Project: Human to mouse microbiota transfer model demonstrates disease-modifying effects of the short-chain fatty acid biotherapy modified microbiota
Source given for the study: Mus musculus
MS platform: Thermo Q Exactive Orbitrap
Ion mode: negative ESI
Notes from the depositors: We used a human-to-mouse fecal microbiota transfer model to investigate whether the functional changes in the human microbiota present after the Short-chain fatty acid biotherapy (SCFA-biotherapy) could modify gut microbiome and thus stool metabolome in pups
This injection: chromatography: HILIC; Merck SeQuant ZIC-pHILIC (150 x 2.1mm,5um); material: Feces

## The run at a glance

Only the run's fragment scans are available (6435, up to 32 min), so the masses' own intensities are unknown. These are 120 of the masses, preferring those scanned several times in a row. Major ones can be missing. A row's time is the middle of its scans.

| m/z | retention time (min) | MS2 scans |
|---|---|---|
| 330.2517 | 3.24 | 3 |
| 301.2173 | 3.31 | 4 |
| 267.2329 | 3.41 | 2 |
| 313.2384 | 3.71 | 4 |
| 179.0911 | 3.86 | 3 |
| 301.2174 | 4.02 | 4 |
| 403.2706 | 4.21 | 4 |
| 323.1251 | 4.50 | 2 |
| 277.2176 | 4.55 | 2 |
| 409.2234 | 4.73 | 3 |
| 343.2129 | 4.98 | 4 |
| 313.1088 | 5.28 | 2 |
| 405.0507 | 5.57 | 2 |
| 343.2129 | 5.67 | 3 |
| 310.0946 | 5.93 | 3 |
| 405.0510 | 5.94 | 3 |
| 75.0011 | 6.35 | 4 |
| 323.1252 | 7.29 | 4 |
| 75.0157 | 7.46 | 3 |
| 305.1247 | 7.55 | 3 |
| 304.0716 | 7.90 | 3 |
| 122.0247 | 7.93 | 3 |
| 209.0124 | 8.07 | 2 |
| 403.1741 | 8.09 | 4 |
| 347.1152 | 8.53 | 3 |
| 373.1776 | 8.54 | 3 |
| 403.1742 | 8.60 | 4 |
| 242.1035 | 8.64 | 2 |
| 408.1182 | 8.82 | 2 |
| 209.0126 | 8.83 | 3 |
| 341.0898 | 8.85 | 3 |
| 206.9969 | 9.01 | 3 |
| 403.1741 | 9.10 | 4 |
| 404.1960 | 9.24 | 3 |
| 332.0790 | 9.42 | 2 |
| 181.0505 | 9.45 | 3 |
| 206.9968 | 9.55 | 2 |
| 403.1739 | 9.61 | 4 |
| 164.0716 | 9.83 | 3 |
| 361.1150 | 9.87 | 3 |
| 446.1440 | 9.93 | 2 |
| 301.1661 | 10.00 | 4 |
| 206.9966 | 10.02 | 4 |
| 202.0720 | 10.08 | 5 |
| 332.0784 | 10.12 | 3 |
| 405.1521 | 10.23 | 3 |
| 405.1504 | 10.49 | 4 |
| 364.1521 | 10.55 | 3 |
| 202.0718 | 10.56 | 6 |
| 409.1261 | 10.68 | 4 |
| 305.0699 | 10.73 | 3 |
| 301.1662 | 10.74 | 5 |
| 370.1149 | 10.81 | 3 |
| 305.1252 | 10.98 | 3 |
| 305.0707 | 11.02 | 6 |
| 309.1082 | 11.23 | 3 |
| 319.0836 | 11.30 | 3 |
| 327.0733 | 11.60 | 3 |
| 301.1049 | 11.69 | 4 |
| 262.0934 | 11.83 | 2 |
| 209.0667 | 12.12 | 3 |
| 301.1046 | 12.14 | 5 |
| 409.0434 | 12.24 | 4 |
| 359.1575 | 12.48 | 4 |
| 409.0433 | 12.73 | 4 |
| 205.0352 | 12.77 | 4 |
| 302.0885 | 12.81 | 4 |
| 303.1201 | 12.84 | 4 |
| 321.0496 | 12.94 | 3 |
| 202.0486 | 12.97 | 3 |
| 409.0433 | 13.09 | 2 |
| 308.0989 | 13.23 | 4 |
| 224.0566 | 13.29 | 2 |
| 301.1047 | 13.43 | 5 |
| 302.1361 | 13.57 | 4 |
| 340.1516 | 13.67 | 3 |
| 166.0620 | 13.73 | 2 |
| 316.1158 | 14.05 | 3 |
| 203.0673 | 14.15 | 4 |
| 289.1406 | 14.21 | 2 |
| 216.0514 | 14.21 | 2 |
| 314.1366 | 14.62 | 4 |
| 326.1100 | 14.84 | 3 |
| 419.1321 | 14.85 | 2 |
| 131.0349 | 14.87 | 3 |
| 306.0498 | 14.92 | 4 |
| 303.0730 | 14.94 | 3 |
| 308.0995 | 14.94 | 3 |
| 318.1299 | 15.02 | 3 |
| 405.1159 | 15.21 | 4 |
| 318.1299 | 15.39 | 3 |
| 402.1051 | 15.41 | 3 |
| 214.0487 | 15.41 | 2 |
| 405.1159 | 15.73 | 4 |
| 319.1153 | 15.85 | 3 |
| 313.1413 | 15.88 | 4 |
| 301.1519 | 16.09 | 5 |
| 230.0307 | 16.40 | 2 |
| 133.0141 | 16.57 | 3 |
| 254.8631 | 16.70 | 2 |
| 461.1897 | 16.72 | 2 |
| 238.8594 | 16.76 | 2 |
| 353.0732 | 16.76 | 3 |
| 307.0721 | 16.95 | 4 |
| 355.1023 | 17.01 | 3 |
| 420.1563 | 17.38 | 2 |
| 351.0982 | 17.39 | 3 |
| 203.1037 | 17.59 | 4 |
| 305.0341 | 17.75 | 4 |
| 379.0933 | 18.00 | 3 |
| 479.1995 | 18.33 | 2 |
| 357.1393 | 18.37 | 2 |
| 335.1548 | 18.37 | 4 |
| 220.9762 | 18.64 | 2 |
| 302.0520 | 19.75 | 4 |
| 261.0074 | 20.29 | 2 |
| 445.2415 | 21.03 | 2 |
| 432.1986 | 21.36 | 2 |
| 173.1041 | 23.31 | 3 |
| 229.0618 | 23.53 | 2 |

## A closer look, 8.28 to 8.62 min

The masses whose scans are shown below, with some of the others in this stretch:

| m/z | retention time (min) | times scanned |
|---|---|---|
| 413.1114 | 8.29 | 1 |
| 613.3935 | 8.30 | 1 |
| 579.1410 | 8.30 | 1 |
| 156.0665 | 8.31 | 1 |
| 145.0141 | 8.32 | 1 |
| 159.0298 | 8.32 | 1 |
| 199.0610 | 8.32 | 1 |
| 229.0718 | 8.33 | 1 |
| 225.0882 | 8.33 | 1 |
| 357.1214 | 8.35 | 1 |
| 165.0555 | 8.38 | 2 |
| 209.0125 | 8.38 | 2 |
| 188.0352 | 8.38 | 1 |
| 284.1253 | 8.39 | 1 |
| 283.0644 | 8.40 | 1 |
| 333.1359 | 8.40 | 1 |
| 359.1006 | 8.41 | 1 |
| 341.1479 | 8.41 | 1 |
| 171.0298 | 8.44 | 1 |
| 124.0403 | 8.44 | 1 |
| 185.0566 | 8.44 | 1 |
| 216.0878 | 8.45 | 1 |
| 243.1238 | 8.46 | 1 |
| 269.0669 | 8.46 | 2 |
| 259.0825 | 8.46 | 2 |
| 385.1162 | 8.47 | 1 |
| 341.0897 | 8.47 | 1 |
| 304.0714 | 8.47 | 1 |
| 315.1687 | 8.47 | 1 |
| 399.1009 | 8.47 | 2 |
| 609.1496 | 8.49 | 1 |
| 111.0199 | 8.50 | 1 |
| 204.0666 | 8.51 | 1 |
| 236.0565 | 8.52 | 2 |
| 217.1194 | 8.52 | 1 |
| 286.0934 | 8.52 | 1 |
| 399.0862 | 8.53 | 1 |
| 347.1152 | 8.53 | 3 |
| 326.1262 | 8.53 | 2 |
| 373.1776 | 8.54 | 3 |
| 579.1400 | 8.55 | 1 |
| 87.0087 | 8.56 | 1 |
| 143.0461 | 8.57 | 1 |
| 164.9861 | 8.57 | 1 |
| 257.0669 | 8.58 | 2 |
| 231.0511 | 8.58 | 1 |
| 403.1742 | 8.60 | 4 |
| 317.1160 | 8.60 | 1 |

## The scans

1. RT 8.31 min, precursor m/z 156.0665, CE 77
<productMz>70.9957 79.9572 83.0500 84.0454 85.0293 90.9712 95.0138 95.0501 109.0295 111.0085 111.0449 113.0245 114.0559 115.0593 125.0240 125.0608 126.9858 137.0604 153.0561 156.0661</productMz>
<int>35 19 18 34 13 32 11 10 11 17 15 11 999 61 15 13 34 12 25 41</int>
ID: [M-H]- of C7H11NO3, probably N-acetylproline, CC(=O)N1CCCC1C(=O)O. Estimated probability 0.85. Class: Carboxylic acids and derivatives.
Possible structures for C7H11NO3 [M-H]- (probability):
85% N-acetylproline, CC(=O)N1CCCC1C(=O)O
15% none of these
Annotated peaks:
114.0559: C5H8NO2- (C2H2O lost)
156.0661: precursor

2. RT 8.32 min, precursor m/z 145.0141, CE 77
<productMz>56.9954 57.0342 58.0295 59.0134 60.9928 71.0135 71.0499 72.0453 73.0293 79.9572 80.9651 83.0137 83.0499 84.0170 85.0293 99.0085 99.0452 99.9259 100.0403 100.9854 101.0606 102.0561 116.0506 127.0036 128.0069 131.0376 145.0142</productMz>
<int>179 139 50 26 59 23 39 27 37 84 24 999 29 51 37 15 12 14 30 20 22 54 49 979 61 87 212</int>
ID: C5H5O5-; most likely C5H6O5 as [M-H]-. No structure assigned. Estimated probability 0.90.
Possible structures for C5H6O5 [M-H]- (probability):
24% Acetonedicarboxylic acid, O=C(O)CC(=O)CC(=O)O
14% Dehydro-arabinono-1,4-lactone, O=C1OC(CO)C(O)=C1O
62% none of these
Annotated peaks:
57.0342: C3H5O- (C2O4 lost)
60.9928: CHO3- (C4H4O2 lost)
83.0137: C4H3O2- (CH2O3 lost)
127.0036: C5H3O4- (H2O lost)
145.0142: precursor

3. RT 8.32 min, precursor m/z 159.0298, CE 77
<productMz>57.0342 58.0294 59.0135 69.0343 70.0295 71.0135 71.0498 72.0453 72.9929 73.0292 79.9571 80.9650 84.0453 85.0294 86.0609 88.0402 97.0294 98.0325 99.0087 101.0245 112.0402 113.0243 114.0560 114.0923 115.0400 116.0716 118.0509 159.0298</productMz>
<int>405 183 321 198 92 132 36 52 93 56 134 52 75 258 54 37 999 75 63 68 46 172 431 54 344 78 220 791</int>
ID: Ion formula C6H7O5-; adduct and structure open. Estimated probability 1.00.
Annotated peaks:
57.0342: C3H5O-
59.0135: C2H3O2-
69.0343: C4H5O- (C2H2O4 lost)
71.0135: C3H3O2- (C3H4O3 lost)
72.9929: C2HO3- (C4H6O2 lost)
73.0292: C3H5O2- (C3H2O3 lost)
85.0294: C4H5O2- (C2H2O3 lost)
97.0294: C5H5O2- (CH2O3 lost)
99.0087: C4H3O3- (C2H4O2 lost)
101.0245: C4H5O3- (C2H2O2 lost)
113.0243: C5H5O3- (CH2O2 lost)
115.0400: C5H7O3- (CO2 lost)
159.0298: precursor

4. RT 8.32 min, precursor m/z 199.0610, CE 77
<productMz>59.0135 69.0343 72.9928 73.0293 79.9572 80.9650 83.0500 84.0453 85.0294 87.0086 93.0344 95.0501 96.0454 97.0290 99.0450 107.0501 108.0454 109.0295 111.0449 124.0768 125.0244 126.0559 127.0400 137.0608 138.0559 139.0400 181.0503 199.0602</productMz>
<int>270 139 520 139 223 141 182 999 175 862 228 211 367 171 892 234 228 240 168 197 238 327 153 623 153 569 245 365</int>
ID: Tentative composition C9H11O5-. Estimated probability 0.90.
Annotated peaks:
59.0135: C2H3O2-
69.0343: C4H5O-
72.9928: C2HO3-
73.0293: C3H5O2-
83.0500: C5H7O-
85.0294: C4H5O2-
87.0086: C3H3O3-
93.0344: C6H5O-
95.0501: C6H7O-
97.0290: C5H5O2-
99.0450: C5H7O2-
107.0501: C7H7O- (C2H4O4 lost)
109.0295: C6H5O2- (C3H6O3 lost)
111.0449: C6H7O2- (C3H4O3 lost)
125.0244: C6H5O3- (C3H6O2 lost)
127.0400: C6H7O3- (C3H4O2 lost)
137.0608: C8H9O2- (CH2O3 lost)
139.0400: C7H7O3- (C2H4O2 lost)
181.0503: C9H9O4- (H2O lost)
199.0602: precursor

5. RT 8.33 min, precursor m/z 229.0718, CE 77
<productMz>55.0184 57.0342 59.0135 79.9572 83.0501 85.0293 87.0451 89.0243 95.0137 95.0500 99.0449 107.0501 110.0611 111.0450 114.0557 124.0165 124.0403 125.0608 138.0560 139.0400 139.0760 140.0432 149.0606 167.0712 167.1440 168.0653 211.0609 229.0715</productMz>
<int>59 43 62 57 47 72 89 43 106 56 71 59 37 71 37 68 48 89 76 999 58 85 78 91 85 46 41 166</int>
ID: C10H13O6-; most likely C10H14O6 as [M-H]-. No structure assigned. Estimated probability 0.82.
Annotated peaks:
55.0184: C3H3O-
57.0342: C3H5O-
59.0135: C2H3O2-
83.0501: C5H7O-
85.0293: C4H5O2-
87.0451: C4H7O2-
89.0243: C3H5O3-
95.0137: C5H3O2-
95.0500: C6H7O-
99.0449: C5H7O2-
107.0501: C7H7O-
111.0450: C6H7O2-
125.0608: C7H9O2-
139.0400: C7H7O3- (C3H6O3 lost)
139.0760: C8H11O2- (C2H2O4 lost)
149.0606: C9H9O2- (CH4O4 lost)
167.0712: C9H11O3- (CH2O3 lost)
211.0609: C10H11O5- (H2O lost)
229.0715: precursor

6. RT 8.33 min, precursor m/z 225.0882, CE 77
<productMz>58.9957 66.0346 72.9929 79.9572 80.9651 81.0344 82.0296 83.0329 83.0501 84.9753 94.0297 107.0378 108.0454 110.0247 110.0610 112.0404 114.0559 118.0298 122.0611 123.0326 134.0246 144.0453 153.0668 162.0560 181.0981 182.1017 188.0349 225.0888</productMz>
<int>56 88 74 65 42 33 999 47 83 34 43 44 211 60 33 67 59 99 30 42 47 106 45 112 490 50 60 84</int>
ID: Ion formula C10H13N2O4-; adduct and structure open. Estimated probability 1.00.
Annotated peaks:
66.0346: C4H4N-
72.9929: C2HO3-
82.0296: C4H4NO-
83.0501: C5H7O-
94.0297: C5H4NO-
108.0454: C6H6NO-
110.0247: C5H4NO2-
112.0404: C5H6NO2-
114.0559: C5H8NO2-
118.0298: C7H4NO-
134.0246: C7H4NO2- (C3H9NO2 lost)
144.0453: C9H6NO-
153.0668: C7H9N2O2- (C3H4O2 lost)
162.0560: C9H8NO2- (CH5NO2 lost)
181.0981: C9H13N2O2- (CO2 lost)
225.0888: precursor

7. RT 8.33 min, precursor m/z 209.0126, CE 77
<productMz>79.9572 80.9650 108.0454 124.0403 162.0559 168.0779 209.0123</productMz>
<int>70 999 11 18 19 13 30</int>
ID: C6H9O6S-; most likely C6H10O6S as [M-H]-. No structure assigned. Estimated probability 0.99.
Annotated peaks:
80.9650: HO3S-
209.0123: precursor

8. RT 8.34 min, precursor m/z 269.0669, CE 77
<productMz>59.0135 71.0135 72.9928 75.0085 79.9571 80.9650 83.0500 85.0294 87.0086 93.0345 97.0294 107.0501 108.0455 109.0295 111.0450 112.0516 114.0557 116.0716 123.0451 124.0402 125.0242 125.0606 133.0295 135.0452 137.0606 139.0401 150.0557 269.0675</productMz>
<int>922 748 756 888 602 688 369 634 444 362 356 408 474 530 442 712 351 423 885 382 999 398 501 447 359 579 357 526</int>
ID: Ion formula C12H13O7-; adduct and structure open. This ion alone may not settle the call. Estimated probability 0.95.
Annotated peaks:
59.0135: C2H3O2-
71.0135: C3H3O2-
72.9928: C2HO3-
75.0085: C2H3O3-
83.0500: C5H7O-
85.0294: C4H5O2-
87.0086: C3H3O3-
93.0345: C6H5O-
97.0294: C5H5O2-
107.0501: C7H7O-
109.0295: C6H5O2-
111.0450: C6H7O2-
123.0451: C7H7O2-
125.0242: C6H5O3-
125.0606: C7H9O2-
133.0295: C8H5O2-
135.0452: C8H7O2-
137.0606: C8H9O2-
139.0401: C7H7O3-
269.0675: precursor

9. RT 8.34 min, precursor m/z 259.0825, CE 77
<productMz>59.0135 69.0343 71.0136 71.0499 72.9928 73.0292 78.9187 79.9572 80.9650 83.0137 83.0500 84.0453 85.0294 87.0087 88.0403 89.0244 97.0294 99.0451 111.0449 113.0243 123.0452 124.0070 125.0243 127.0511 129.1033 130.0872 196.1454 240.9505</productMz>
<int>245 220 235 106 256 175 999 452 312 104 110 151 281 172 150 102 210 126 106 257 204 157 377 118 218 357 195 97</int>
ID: Ion formula C11H15O7-; adduct and structure open. Estimated probability 0.95.
Annotated peaks:
59.0135: C2H3O2-
69.0343: C4H5O-
71.0136: C3H3O2-
71.0499: C4H7O-
72.9928: C2HO3-
73.0292: C3H5O2-
83.0137: C4H3O2-
83.0500: C5H7O-
85.0294: C4H5O2-
87.0087: C3H3O3-
89.0244: C3H5O3-
97.0294: C5H5O2-
99.0451: C5H7O2-
111.0449: C6H7O2-
113.0243: C5H5O3-
123.0452: C7H7O2-
125.0243: C6H5O3-

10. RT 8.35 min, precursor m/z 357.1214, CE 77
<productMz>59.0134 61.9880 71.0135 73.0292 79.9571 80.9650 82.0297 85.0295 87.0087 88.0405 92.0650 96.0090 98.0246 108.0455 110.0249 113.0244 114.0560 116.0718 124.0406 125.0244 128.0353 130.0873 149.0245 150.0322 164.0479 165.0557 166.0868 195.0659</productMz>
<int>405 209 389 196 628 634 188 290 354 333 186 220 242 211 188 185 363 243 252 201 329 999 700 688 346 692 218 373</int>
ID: Tentative formulas, best first: C15H22N2O6P-, score 0.38; C16H22ClN2O5-, score 0.20. Fragments with one fitting formula: 130.0873 C6H12NO2-, 128.0353 C5H6NO3-, 125.0244 C6H5O3-, 124.0406 C6H6NO2-, 116.0718 C5H10NO2-, 114.0560 C5H8NO2-, 113.0244 C5H5O3-, 110.0249 C5H4NO2-, 108.0455 C6H6NO-, 98.0246 C4H4NO2-, 96.0090 C4H2NO2-, 88.0405 C3H6NO2-, 87.0087 C3H3O3-, 85.0295 C4H5O2-, 82.0297 C4H4NO-, 73.0292 C3H5O2-, 71.0135 C3H3O2-, 59.0134 C2H3O2-. The spectrum may be mixed.

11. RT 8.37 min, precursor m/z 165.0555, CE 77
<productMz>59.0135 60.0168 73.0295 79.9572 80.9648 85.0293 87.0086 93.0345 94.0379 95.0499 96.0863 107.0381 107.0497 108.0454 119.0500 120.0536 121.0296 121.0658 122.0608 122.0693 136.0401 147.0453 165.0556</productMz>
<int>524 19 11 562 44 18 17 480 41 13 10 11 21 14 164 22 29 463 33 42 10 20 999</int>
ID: Ion formula C9H9O3-; adduct and structure open. Estimated probability 1.00.
Annotated peaks:
59.0135: C2H3O2-
93.0345: C6H5O- (C3H4O2 lost)
119.0500: C8H7O- (CH2O2 lost)
121.0296: C7H5O2- (C2H4O lost)
121.0658: C8H9O- (CO2 lost)
165.0556: precursor

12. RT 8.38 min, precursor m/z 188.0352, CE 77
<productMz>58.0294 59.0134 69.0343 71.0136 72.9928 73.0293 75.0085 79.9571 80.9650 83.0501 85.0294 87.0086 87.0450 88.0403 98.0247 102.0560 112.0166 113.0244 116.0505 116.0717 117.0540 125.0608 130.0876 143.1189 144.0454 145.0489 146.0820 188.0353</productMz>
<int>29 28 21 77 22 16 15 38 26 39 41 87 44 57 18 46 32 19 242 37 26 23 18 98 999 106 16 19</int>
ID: Mass differences fit CO2 to 144.0454. Fragments with one fitting formula: 116.0505 C8H6N-.

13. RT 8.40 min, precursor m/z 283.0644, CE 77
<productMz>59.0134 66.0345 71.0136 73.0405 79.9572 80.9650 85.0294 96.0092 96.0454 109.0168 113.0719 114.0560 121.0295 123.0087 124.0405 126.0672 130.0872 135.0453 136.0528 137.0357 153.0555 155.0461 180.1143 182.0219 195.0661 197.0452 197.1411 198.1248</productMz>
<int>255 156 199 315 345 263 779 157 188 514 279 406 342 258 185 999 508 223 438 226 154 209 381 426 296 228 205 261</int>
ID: Fragments with one fitting formula: 155.0461 C6H7N2O3-, 153.0555 C8H9O3-, 126.0672 C5H8N3O-, 96.0092 C4H2NO2-, 85.0294 C4H5O2-, 73.0405 C2H5N2O-, 71.0136 C3H3O2-, 66.0345 C4H4N-, 59.0134 C2H3O2-. The spectrum may be mixed.

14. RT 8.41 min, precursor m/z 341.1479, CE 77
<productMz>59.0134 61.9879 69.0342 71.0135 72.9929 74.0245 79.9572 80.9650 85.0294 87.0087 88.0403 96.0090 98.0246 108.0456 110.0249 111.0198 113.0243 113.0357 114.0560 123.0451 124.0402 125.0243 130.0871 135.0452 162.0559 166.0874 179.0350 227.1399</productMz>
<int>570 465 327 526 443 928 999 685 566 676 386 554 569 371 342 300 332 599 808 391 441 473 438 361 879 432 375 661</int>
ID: Fragments with one fitting formula: 166.0874 C9H12NO2-, 130.0871 C6H12NO2-, 125.0243 C6H5O3-, 124.0402 C6H6NO2-, 123.0451 C7H7O2-, 114.0560 C5H8NO2-, 113.0357 C4H5N2O2-, 113.0243 C5H5O3-, 111.0198 C4H3N2O2-, 110.0249 C5H4NO2-, 108.0456 C6H6NO-, 98.0246 C4H4NO2-, 96.0090 C4H2NO2-, 88.0403 C3H6NO2-, 87.0087 C3H3O3-, 85.0294 C4H5O2-, 74.0245 C2H4NO2-, 72.9929 C2HO3-, 71.0135 C3H3O2-, 69.0342 C4H5O-, 59.0134 C2H3O2-. The spectrum may be mixed.

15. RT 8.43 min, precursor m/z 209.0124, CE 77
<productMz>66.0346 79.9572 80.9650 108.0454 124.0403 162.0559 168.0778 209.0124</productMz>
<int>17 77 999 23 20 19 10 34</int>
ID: C6H9O6S-; most likely C6H10O6S as [M-H]-. No structure assigned. Estimated probability 0.99.
Annotated peaks:
80.9650: HO3S-
209.0124: precursor

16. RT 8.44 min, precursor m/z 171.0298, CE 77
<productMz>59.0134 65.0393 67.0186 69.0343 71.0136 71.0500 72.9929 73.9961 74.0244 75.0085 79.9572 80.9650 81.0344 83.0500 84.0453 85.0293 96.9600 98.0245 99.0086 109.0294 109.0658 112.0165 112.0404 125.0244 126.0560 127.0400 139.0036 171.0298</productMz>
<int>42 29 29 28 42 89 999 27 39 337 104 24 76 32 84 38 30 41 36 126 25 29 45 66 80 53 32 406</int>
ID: Ion formula C7H7O5-; adduct and structure open. Estimated probability 0.99.
Annotated peaks:
59.0134: C2H3O2-
71.0136: C3H3O2-
71.0500: C4H7O- (C3O4 lost)
72.9929: C2HO3- (C5H6O2 lost)
75.0085: C2H3O3- (C5H4O2 lost)
81.0344: C5H5O- (C2H2O4 lost)
109.0294: C6H5O2- (CH2O3 lost)
125.0244: C6H5O3- (CH2O2 lost)
127.0400: C6H7O3- (CO2 lost)
171.0298: precursor

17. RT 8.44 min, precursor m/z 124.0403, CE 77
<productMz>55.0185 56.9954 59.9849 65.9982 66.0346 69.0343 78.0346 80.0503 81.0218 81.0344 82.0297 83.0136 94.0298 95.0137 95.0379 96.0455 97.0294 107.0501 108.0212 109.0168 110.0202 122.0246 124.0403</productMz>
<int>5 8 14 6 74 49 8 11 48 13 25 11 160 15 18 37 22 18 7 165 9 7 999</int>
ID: Ion formula C6H6NO2-; adduct and structure open. Estimated probability 1.00.
Annotated peaks:
66.0346: C4H4N- (C2H2O2 lost)
69.0343: C4H5O- (C2HNO lost)
78.0346: C5H4N- (CH2O2 lost)
80.0503: C5H6N- (CO2 lost)
81.0218: C4H3NO-•
81.0344: C5H5O- (HNCO lost)
82.0297: C4H4NO- (C2H2O lost)
83.0136: C4H3O2- (C2H3N lost)
94.0298: C5H4NO- (CH2O lost)
95.0137: C5H3O2- (CH3N lost)
95.0379: C5H5NO-•
96.0455: C5H6NO- (CO lost)
97.0294: C5H5O2- (HCN lost)
109.0168: C5H3NO2-•
124.0403: precursor

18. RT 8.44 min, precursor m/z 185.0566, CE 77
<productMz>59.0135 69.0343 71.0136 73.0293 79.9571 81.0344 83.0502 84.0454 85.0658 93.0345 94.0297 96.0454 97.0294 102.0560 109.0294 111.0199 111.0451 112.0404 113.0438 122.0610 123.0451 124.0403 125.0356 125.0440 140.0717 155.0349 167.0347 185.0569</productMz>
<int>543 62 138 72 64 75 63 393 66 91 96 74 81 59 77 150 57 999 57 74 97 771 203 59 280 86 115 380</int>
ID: Ion formula C7H9N2O4-; adduct and structure open. Estimated probability 1.00.
Annotated peaks:
59.0135: C2H3O2-
69.0343: C4H5O-
71.0136: C3H3O2-
73.0293: C3H5O2-
81.0344: C5H5O-
83.0502: C5H7O-
84.0454: C4H6NO-
85.0658: C5H9O- (C2N2O3 lost)
93.0345: C6H5O- (CH4N2O3 lost)
94.0297: C5H4NO- (C2H5NO3 lost)
96.0454: C5H6NO- (C2H3NO3 lost)
97.0294: C5H5O2- (C2H4N2O2 lost)
102.0560: C4H8NO2- (C3HNO2 lost)
109.0294: C6H5O2- (CH4N2O2 lost)
111.0199: C4H3N2O2- (C3H6O2 lost)
111.0451: C6H7O2- (CH2N2O2 lost)
112.0404: C5H6NO2- (C2H3NO2 lost)
124.0403: C6H6NO2- (CH3NO2 lost)
125.0356: C5H5N2O2- (C2H4O2 lost)
185.0569: precursor

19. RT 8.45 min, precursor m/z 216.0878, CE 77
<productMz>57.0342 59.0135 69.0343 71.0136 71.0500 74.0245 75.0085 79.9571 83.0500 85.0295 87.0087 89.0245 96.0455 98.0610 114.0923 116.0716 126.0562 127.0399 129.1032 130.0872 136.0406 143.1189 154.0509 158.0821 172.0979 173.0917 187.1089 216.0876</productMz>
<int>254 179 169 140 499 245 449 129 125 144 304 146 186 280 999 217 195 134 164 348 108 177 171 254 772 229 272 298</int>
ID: Ion formula C9H14NO5-; adduct and structure open. Estimated probability 1.00. Class: Carboxylic acids and derivatives.
Annotated peaks:
57.0342: C3H5O-
59.0135: C2H3O2-
69.0343: C4H5O-
71.0136: C3H3O2-
71.0500: C4H7O-
74.0245: C2H4NO2-
75.0085: C2H3O3-
83.0500: C5H7O-
85.0295: C4H5O2-
87.0087: C3H3O3-
89.0245: C3H5O3-
96.0455: C5H6NO-
98.0610: C5H8NO-
114.0923: C6H12NO-
116.0716: C5H10NO2-
126.0562: C6H8NO2- (C3H6O3 lost)
127.0399: C6H7O3- (C3H7NO2 lost)
130.0872: C6H12NO2- (C3H2O3 lost)
136.0406: C7H6NO2-
154.0509: C7H8NO3- (C2H6O2 lost)
158.0821: C7H12NO3- (C2H2O2 lost)
172.0979: C8H14NO3- (CO2 lost)
216.0876: precursor

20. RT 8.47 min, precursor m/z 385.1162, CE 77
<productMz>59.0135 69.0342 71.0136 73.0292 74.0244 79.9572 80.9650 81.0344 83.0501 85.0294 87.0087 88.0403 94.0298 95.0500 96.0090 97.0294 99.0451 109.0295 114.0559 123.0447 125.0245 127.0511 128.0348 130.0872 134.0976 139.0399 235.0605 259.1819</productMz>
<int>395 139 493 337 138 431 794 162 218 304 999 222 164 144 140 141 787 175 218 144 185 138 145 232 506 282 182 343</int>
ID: Fragments with one fitting formula: 139.0399 C7H7O3-, 134.0976 C9H12N-, 130.0872 C6H12NO2-, 128.0348 C5H6NO3-, 127.0511 C5H7N2O2-, 125.0245 C6H5O3-, 123.0447 C7H7O2-, 114.0559 C5H8NO2-, 109.0295 C6H5O2-, 99.0451 C5H7O2-, 97.0294 C5H5O2-, 96.0090 C4H2NO2-, 95.0500 C6H7O-, 94.0298 C5H4NO-, 88.0403 C3H6NO2-, 87.0087 C3H3O3-, 85.0294 C4H5O2-, 83.0501 C5H7O-, 81.0344 C5H5O-, 74.0244 C2H4NO2-, 73.0292 C3H5O2-, 71.0136 C3H3O2-, 69.0342 C4H5O-, 59.0135 C2H3O2-.

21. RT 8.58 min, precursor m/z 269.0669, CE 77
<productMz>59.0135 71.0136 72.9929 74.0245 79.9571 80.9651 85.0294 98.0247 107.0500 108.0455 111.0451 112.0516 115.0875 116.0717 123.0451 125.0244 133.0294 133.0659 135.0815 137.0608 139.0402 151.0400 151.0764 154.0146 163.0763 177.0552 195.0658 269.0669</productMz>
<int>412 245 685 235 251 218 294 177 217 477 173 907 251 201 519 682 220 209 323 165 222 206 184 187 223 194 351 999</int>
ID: Ion formula C12H13O7-; adduct and structure open. This ion alone may not settle the call. Estimated probability 0.93.
Annotated peaks:
59.0135: C2H3O2-
71.0136: C3H3O2-
72.9929: C2HO3-
85.0294: C4H5O2-
107.0500: C7H7O-
111.0451: C6H7O2-
123.0451: C7H7O2-
125.0244: C6H5O3-
133.0294: C8H5O2-
133.0659: C9H9O-
135.0815: C9H11O-
137.0608: C8H9O2-
139.0402: C7H7O3-
151.0400: C8H7O3-
151.0764: C9H11O2-
163.0763: C10H11O2-
177.0552: C10H9O3- (C2H4O4 lost)
195.0658: C10H11O4- (C2H2O3 lost)
269.0669: precursor

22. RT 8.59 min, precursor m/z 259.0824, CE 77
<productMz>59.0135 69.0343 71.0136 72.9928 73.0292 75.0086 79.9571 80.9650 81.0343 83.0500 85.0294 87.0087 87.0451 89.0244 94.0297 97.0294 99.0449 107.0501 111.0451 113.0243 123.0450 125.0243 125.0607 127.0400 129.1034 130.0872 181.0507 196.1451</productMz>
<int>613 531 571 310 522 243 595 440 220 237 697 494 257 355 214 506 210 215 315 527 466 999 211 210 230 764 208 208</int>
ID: Ion formula C11H15O7-; adduct and structure open. Estimated probability 0.95.
Annotated peaks:
59.0135: C2H3O2-
69.0343: C4H5O-
71.0136: C3H3O2-
72.9928: C2HO3-
73.0292: C3H5O2-
75.0086: C2H3O3-
81.0343: C5H5O-
83.0500: C5H7O-
85.0294: C4H5O2-
87.0087: C3H3O3-
87.0451: C4H7O2-
89.0244: C3H5O3-
97.0294: C5H5O2-
99.0449: C5H7O2-
107.0501: C7H7O-
111.0451: C6H7O2-
113.0243: C5H5O3-
123.0450: C7H7O2-
125.0243: C6H5O3-
125.0607: C7H9O2-
127.0400: C6H7O3-
181.0507: C9H9O4- (C2H6O3 lost)

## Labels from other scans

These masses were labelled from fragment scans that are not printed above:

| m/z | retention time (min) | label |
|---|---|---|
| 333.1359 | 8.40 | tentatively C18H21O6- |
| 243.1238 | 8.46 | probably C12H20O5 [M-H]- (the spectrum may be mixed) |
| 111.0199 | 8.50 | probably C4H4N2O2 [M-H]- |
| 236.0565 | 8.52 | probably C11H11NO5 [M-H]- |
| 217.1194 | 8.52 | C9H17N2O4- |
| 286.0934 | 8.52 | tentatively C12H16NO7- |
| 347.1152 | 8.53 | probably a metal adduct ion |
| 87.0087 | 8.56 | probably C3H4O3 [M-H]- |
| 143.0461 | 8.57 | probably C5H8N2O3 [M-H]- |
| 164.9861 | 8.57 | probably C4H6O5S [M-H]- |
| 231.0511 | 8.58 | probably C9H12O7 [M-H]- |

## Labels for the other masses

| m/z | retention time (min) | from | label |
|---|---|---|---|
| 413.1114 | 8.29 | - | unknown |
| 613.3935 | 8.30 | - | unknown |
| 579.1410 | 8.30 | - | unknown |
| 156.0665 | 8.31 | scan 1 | likely N-acetylproline, C7H11NO3 [M-H]- |
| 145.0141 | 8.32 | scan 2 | probably C5H6O5 [M-H]- |
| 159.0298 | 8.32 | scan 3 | C6H7O5- |
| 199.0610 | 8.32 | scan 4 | tentatively C9H11O5- |
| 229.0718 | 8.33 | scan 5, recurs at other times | probably C10H14O6 [M-H]- (perhaps background, or a peak's tail) |
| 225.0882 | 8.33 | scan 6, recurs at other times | C10H13N2O4- (perhaps background, or a peak's tail) |
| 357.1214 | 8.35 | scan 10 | unknown |
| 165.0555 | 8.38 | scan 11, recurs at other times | C9H9O3- (perhaps background, or a peak's tail) |
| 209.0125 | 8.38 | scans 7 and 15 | probably C6H10O6S [M-H]- |
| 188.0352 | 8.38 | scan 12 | unknown |
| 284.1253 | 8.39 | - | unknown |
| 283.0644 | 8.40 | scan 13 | unknown |
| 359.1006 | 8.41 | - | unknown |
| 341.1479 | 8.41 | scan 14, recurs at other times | unknown (perhaps background, or a peak's tail) |
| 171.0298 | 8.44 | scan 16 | C7H7O5- |
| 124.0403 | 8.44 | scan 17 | C6H6NO2- |
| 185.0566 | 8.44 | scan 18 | C7H9N2O4- |
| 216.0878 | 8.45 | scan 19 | C9H14NO5- |
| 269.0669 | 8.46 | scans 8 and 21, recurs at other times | probably C12H13O7- (perhaps background, or a peak's tail) |
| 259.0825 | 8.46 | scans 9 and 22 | C11H15O7- |
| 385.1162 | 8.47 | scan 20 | unknown |
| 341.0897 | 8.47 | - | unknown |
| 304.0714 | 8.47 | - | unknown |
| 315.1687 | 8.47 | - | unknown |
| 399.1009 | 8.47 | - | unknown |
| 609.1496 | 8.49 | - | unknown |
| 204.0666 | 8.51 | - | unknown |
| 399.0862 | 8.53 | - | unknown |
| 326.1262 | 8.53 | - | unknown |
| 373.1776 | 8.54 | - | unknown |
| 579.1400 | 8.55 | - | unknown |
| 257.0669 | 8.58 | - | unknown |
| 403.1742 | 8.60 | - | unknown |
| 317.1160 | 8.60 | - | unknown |